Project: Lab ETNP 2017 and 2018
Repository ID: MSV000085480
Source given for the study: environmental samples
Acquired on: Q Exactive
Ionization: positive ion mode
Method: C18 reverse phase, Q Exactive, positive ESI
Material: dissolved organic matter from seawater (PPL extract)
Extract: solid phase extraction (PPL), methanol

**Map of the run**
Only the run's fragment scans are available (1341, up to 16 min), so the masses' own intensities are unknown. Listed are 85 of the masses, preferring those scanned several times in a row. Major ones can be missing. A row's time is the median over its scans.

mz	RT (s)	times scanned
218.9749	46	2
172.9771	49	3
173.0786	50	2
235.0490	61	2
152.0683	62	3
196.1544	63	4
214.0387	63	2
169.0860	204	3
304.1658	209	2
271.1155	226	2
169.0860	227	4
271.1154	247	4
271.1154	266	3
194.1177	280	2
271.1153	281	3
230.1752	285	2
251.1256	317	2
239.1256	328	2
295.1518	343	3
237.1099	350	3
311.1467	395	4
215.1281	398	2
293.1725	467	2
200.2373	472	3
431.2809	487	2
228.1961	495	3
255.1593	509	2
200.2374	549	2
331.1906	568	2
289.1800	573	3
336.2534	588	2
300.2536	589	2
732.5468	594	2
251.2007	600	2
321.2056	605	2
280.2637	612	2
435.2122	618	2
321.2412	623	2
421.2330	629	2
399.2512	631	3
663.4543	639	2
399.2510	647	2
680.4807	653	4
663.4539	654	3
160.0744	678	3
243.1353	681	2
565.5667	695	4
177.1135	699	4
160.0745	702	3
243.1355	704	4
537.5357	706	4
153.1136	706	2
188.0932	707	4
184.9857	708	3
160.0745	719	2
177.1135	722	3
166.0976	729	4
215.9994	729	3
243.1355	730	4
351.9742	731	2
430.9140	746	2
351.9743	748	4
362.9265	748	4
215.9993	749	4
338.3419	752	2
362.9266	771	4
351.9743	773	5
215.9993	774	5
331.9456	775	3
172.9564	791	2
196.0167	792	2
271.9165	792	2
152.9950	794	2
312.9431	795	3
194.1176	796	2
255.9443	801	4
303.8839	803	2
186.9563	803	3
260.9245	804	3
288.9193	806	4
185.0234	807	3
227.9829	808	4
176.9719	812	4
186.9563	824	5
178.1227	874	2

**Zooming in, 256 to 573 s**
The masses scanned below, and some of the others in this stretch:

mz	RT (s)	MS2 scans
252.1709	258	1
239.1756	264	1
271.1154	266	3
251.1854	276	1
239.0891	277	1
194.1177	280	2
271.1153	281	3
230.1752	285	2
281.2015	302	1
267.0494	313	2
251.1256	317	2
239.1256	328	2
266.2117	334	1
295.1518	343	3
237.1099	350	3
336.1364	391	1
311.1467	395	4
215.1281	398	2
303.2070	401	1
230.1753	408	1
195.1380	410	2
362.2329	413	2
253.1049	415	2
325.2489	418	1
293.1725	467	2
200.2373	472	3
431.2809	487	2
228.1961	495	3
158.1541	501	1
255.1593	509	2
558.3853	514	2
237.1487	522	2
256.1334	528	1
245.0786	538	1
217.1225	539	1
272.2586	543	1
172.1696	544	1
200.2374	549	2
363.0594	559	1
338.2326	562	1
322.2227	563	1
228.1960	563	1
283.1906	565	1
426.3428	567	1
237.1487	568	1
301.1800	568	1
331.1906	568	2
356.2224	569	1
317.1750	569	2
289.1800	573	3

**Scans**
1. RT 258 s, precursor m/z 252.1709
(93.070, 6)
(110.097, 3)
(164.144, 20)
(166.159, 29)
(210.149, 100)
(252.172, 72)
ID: Ion formula probably C13H22N3O2+. Another ion of the same compound would help confirm this.
Assigned peaks:
252.172 precursor
210.149 C12H20NO2+
166.159 C11H20N+
164.144 C11H18N+
93.070 C7H9+

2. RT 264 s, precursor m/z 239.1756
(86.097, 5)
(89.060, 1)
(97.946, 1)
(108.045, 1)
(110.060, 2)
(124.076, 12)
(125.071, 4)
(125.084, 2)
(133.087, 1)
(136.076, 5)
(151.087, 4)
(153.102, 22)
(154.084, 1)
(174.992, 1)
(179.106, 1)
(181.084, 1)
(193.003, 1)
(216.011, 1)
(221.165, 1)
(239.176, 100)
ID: Ion C13H23N2O2+, likely [M+H]+ of C13H22N2O2; structure open.
Assigned peaks:
239.176 precursor
221.165 C13H21N2O+
153.102 C8H13N2O+
151.087 C8H11N2O+
136.076 C8H10NO+
125.071 C6H9N2O+
124.076 C7H10NO+
110.060 C6H8NO+
108.045 C6H6NO+
86.097 C5H12N+

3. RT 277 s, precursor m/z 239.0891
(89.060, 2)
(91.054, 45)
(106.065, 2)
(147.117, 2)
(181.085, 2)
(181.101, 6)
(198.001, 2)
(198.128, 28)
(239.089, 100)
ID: Ion C10H16NaO5+, likely [M+Na]+ of C10H16O5; structure open. Another ion of the same compound would help confirm this.
Assigned peaks:
239.089 precursor
91.054 C7H7+
89.060 C4H9O2+

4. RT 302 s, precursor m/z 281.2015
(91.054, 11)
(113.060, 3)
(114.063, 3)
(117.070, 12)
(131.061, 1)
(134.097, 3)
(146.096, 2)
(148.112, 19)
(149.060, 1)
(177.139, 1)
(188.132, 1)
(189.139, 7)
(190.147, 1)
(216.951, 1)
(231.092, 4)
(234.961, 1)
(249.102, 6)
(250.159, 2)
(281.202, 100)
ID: Ion C19H25N2+, likely [M+H]+ of C19H24N2; structure open.
Assigned peaks:
281.202 precursor
250.159 C18H20N+
189.139 C12H17N2+
148.112 C10H14N+
146.096 C10H12N+
134.097 C9H12N+
131.061 C8H7N2+
117.070 C9H9+
91.054 C7H7+
Candidates for C19H24N2 [M+H]+, with the chance of each:
2,5-dibenzyl-1-methylpiperazine, CN1CC(Cc2ccccc2)NCC1Cc1ccccc1 (in silico) 11%
3,5-dibenzyl-1-methylpiperazine, CN1CC(Cc2ccccc2)NC(Cc2ccccc2)C1 8%
not listed 81%

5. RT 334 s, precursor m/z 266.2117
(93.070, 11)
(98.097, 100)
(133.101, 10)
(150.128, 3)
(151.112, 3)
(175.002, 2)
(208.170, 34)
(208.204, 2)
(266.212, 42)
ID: The ion is C16H28NO2+.
Assigned peaks:
266.212 precursor
208.170 C13H22NO+
133.101 C10H13+
98.097 C6H12N+
93.070 C7H9+

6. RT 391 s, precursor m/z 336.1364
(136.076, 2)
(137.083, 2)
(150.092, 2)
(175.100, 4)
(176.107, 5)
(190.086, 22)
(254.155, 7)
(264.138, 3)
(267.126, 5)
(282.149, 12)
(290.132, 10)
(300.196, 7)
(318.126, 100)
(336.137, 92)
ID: Ion C18H23ClNO3+, likely [M+H]+ of C18H22ClNO3; structure open.
Assigned peaks:
336.137 precursor
318.126 C18H21ClNO2+
290.132 C17H21ClNO+
282.149 C18H20NO2+
190.086 C11H12NO2+
176.107 C11H14NO+

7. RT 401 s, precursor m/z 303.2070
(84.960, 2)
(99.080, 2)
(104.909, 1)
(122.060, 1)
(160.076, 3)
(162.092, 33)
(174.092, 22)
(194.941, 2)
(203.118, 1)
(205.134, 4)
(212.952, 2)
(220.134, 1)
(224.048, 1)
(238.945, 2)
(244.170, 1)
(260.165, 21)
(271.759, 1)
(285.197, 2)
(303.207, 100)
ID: Ion C18H27N2O2+, likely [M+H]+ of C18H26N2O2; structure open.
Assigned peaks:
303.207 precursor
285.197 C18H25N2O+
260.165 C16H22NO2+
205.134 C12H17N2O+
174.092 C11H12NO+
162.092 C10H12NO+
160.076 C10H10NO+
122.060 C7H8NO+
99.080 C6H11O+

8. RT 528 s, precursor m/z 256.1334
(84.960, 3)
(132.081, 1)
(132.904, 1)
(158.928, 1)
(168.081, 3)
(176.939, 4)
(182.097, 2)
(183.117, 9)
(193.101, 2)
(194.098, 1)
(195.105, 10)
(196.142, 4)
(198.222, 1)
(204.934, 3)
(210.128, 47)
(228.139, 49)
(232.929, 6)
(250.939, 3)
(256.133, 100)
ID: Ion C16H18NO2+, likely [M+H]+ of C16H17NO2; structure open.
Assigned peaks:
256.133 precursor
228.139 C15H18NO+
210.128 C15H16N+
195.105 C14H13N+•
183.117 C14H15+
182.097 C13H12N+
168.081 C12H10N+

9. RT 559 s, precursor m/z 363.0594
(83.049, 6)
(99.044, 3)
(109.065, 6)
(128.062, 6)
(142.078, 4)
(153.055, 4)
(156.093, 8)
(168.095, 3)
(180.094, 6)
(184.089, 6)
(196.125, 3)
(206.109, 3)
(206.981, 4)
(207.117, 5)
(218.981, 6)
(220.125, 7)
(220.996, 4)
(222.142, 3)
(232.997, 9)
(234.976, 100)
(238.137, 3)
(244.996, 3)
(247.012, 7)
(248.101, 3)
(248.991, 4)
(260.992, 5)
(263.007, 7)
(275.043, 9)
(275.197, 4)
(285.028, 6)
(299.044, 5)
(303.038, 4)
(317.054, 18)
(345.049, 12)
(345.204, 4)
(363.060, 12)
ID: Ion C18H20BrO3+, likely [M+H]+ of C18H19BrO3; structure open.
Assigned peaks:
363.060 precursor
345.049 C18H18BrO2+
317.054 C17H18BrO+
299.044 C17H16Br+
285.028 C16H14Br+
275.043 C15H16Br+
263.007 C13H12BrO+
260.992 C13H10BrO+
248.991 C12H10BrO+
247.012 C13H12Br+
234.976 C11H8BrO+
232.997 C12H10Br+
218.981 C11H8Br+
207.117 C16H15+
206.981 C10H8Br+
109.065 C7H9O+
83.049 C5H7O+

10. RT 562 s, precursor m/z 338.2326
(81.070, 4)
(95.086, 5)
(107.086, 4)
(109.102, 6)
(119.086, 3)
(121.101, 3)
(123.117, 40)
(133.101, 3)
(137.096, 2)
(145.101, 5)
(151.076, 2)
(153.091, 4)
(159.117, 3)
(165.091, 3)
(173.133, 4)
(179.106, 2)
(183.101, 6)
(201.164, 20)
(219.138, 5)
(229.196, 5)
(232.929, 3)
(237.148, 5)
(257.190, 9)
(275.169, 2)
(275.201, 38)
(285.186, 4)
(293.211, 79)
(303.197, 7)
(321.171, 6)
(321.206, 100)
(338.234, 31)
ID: Ion C19H32NO4+, likely [M+NH4]+ of C19H28O4; structure open.
Assigned peaks:
338.234 precursor
321.206 C19H29O4+
303.197 C19H27O3+
293.211 C18H29O3+
275.201 C18H27O2+
257.190 C18H25O+
237.148 C14H21O3+
229.196 C17H25+
219.138 C14H19O2+
201.164 C15H21+
183.101 C10H15O3+
173.133 C13H17+
145.101 C11H13+
123.117 C9H15+
109.102 C8H13+
95.086 C7H11+

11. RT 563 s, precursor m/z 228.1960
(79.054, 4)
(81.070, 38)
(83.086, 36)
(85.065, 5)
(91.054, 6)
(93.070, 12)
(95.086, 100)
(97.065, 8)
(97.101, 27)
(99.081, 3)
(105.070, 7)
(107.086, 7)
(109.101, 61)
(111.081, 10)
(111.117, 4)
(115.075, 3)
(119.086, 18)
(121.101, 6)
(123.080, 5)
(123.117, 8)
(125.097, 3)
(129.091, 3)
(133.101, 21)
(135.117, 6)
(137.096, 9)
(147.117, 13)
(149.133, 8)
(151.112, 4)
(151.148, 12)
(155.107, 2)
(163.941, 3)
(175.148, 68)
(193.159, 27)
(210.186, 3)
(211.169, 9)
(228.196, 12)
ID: The ion is C13H26NO2+.
Assigned peaks:
228.196 precursor
211.169 C13H23O2+
193.159 C13H21O+
175.148 C13H19+
151.148 C11H19+
149.133 C11H17+
147.117 C11H15+
135.117 C10H15+
133.101 C10H13+
123.117 C9H15+
123.080 C8H11O+
121.101 C9H13+
119.086 C9H11+
111.117 C8H15+
111.081 C7H11O+
109.101 C8H13+
107.086 C8H11+
105.070 C8H9+
97.101 C7H13+
97.065 C6H9O+
95.086 C7H11+
93.070 C7H9+
91.054 C7H7+
85.065 C5H9O+
83.086 C6H11+
81.070 C6H9+
79.054 C6H7+

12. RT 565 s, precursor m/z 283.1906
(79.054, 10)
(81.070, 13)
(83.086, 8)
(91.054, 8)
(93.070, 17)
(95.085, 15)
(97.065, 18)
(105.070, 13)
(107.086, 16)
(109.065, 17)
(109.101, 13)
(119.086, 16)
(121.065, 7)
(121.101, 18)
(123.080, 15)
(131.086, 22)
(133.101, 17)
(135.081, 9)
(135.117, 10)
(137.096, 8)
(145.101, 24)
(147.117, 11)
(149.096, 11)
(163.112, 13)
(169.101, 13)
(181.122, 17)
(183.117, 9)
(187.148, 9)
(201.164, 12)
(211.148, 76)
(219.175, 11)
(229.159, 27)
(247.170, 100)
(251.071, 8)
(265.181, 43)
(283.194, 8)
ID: The ion is C16H27O4+.
Assigned peaks:
247.170 C16H23O2+
229.159 C16H21O+
219.175 C15H23O+
211.148 C16H19+
201.164 C15H21+
187.148 C14H19+
183.117 C14H15+
181.122 C11H17O2+
169.101 C13H13+
163.112 C11H15O+
149.096 C10H13O+
147.117 C11H15+
145.101 C11H13+
137.096 C9H13O+
135.117 C10H15+
135.081 C9H11O+
133.101 C10H13+
131.086 C10H11+
123.080 C8H11O+
121.101 C9H13+
121.065 C8H9O+
119.086 C9H11+
109.101 C8H13+
109.065 C7H9O+
107.086 C8H11+
105.070 C8H9+
97.065 C6H9O+
95.085 C7H11+
93.070 C7H9+
91.054 C7H7+
83.086 C6H11+
81.070 C6H9+
79.054 C6H7+

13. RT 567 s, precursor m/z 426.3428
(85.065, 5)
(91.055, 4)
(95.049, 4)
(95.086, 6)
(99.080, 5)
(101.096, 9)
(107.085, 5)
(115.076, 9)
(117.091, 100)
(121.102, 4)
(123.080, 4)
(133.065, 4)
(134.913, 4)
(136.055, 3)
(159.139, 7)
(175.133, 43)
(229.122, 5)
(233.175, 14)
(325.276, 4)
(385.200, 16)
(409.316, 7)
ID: Ion C21H48NO7+, likely [M+NH4]+ of C21H44O7; structure open.
Assigned peaks:
409.316 C21H45O7+
233.175 C12H25O4+
175.133 C9H19O3+
159.139 C9H19O2+
123.080 C8H11O+
121.102 C9H13+
117.091 C6H13O2+
115.076 C6H11O2+
107.085 C8H11+
101.096 C6H13O+
99.080 C6H11O+
95.086 C7H11+
85.065 C5H9O+
Candidates for C21H44O7 [M+NH4]+, with the chance of each:
CC(O)COC(C)COC(C)COC(C)COC(C)COC(C)COC(C)C (in silico) 14%
CC(C)OC(C)COC(C)COC(C)COC(C)COC(C)COC(C)CO 6%
CCCOCC(C)OCC(C)OCC(C)OCC(C)OCC(C)OCC(C)O (in silico) 5%
CCCOC(C)COC(C)COC(C)COC(C)COC(C)COC(C)CO (in silico) 3%
not listed 72%

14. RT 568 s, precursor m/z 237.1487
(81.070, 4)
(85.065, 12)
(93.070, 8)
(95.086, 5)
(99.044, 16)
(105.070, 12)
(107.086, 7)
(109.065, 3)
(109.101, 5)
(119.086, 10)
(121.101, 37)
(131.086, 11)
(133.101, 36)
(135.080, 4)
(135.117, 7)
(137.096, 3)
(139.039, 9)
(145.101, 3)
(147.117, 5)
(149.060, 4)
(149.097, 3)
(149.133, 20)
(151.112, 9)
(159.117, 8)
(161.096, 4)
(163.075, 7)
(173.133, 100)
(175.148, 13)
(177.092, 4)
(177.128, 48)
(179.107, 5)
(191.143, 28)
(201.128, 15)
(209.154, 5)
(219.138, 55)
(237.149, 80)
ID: Ion C14H21O3+, likely [M+H]+ of C14H20O3; structure open.
Assigned peaks:
237.149 precursor
219.138 C14H19O2+
209.154 C13H21O2+
201.128 C14H17O+
191.143 C13H19O+
179.107 C11H15O2+
177.128 C12H17O+
175.148 C13H19+
173.133 C13H17+
163.075 C10H11O2+
161.096 C11H13O+
159.117 C12H15+
151.112 C10H15O+
149.133 C11H17+
149.060 C9H9O2+
147.117 C11H15+
139.039 C7H7O3+
135.117 C10H15+
135.080 C9H11O+
133.101 C10H13+
131.086 C10H11+
121.101 C9H13+
119.086 C9H11+
109.101 C8H13+
107.086 C8H11+
105.070 C8H9+
99.044 C5H7O2+
95.086 C7H11+
93.070 C7H9+
85.065 C5H9O+

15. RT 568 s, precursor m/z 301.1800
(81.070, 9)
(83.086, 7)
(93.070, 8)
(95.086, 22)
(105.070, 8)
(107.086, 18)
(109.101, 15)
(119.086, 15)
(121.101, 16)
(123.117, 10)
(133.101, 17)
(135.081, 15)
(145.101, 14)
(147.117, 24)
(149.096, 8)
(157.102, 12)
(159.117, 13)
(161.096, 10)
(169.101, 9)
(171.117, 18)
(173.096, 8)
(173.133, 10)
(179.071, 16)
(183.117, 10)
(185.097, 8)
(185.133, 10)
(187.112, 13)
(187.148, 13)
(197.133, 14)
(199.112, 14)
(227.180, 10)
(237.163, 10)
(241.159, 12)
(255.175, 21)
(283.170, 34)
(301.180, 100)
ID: The ion is C19H25O3+.
Assigned peaks:
301.180 precursor
283.170 C19H23O2+
255.175 C18H23O+
241.159 C17H21O+
237.163 C18H21+
227.180 C17H23+
199.112 C14H15O+
197.133 C15H17+
187.148 C14H19+
187.112 C13H15O+
185.133 C14H17+
185.097 C13H13O+
183.117 C14H15+
179.071 C10H11O3+
173.133 C13H17+
173.096 C12H13O+
171.117 C13H15+
169.101 C13H13+
161.096 C11H13O+
159.117 C12H15+
157.102 C12H13+
149.096 C10H13O+
147.117 C11H15+
145.101 C11H13+
135.081 C9H11O+
133.101 C10H13+
123.117 C9H15+
121.101 C9H13+
119.086 C9H11+
109.101 C8H13+
107.086 C8H11+
105.070 C8H9+
95.086 C7H11+
93.070 C7H9+
83.086 C6H11+
81.070 C6H9+

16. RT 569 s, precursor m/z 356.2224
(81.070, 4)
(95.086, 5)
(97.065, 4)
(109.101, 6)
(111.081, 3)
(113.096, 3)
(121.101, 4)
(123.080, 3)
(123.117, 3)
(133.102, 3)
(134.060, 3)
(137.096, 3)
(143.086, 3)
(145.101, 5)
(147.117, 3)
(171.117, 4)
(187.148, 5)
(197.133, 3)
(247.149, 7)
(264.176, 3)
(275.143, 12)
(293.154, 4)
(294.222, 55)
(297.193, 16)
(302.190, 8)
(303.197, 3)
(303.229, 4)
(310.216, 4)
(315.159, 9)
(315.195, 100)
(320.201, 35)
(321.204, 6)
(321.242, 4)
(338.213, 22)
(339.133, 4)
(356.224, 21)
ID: The ion is C22H30NO3+.
Assigned peaks:
356.224 precursor
320.201 C22H26NO+
315.195 C20H27O3+
302.190 C22H24N+
294.222 C21H28N+
275.143 C20H19O+
247.149 C19H19+
187.148 C14H19+
171.117 C13H15+
145.101 C11H13+
109.101 C8H13+
95.086 C7H11+

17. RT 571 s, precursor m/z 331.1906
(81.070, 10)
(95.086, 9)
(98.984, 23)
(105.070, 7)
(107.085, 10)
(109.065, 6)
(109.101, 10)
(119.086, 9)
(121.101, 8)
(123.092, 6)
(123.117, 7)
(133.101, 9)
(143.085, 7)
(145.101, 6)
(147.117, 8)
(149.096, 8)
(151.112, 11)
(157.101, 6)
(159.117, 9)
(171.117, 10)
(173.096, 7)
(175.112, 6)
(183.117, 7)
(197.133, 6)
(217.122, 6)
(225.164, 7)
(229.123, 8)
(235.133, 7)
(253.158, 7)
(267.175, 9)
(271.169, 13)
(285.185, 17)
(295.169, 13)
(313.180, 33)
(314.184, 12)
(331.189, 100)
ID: The ion is C20H27O4+.
Assigned peaks:
331.189 precursor
313.180 C20H25O3+
295.169 C20H23O2+
285.185 C19H25O2+
271.169 C18H23O2+
267.175 C19H23O+
253.158 C18H21O+
235.133 C14H19O3+
229.123 C15H17O2+
225.164 C17H21+
217.122 C14H17O2+
197.133 C15H17+
183.117 C14H15+
175.112 C12H15O+
173.096 C12H13O+
171.117 C13H15+
159.117 C12H15+
157.101 C12H13+
151.112 C10H15O+
149.096 C10H13O+
147.117 C11H15+
145.101 C11H13+
143.085 C11H11+
133.101 C10H13+
123.117 C9H15+
121.101 C9H13+
119.086 C9H11+
109.101 C8H13+
109.065 C7H9O+
107.085 C8H11+
105.070 C8H9+
95.086 C7H11+
81.070 C6H9+

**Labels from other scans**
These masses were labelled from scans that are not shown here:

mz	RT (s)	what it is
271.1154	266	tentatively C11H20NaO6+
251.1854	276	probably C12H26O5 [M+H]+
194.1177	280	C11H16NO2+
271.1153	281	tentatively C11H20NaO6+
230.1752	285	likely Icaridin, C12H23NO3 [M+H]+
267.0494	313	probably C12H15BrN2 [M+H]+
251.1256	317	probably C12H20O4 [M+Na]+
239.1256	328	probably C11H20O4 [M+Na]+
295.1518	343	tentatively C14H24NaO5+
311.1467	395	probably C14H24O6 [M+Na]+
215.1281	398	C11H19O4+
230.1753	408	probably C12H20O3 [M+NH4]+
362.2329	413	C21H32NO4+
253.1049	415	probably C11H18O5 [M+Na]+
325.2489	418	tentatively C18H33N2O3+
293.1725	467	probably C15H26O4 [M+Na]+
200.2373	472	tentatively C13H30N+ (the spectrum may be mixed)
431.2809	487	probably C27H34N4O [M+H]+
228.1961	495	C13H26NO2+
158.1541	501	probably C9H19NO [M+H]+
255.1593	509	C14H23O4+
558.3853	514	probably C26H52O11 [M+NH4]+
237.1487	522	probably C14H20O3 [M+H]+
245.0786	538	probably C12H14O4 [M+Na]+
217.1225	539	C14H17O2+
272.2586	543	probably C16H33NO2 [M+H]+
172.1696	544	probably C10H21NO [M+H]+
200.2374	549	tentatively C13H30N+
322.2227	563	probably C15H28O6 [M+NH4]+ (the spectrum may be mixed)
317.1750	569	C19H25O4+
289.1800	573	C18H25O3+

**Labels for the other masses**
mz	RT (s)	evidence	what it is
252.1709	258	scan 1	tentatively C13H22N3O2+
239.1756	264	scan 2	probably C13H22N2O2 [M+H]+
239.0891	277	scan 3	probably C10H16O5 [M+Na]+
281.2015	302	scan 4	probably C19H24N2 [M+H]+
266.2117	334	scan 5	C16H28NO2+
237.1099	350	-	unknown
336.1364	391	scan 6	probably C18H22ClNO3 [M+H]+
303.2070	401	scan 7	probably C18H26N2O2 [M+H]+
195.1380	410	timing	probably [M+H-H2O]+ of the molecule that gives 230.1753 (C12H20O3)
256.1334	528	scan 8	probably C16H17NO2 [M+H]+
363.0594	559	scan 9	probably C18H19BrO3 [M+H]+
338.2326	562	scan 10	probably C19H28O4 [M+NH4]+
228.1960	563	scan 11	C13H26NO2+
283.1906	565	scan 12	C16H27O4+
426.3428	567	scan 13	probably C21H44O7 [M+NH4]+
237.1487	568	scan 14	probably C14H20O3 [M+H]+
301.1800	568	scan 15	C19H25O3+
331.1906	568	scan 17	C20H27O4+
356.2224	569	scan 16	C22H30NO3+

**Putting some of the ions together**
- At 408 s, 2 masses probably come from one molecule, C12H20O3: 230.1753 [M+NH4]+ and 195.1380 [M+H-H2O]+.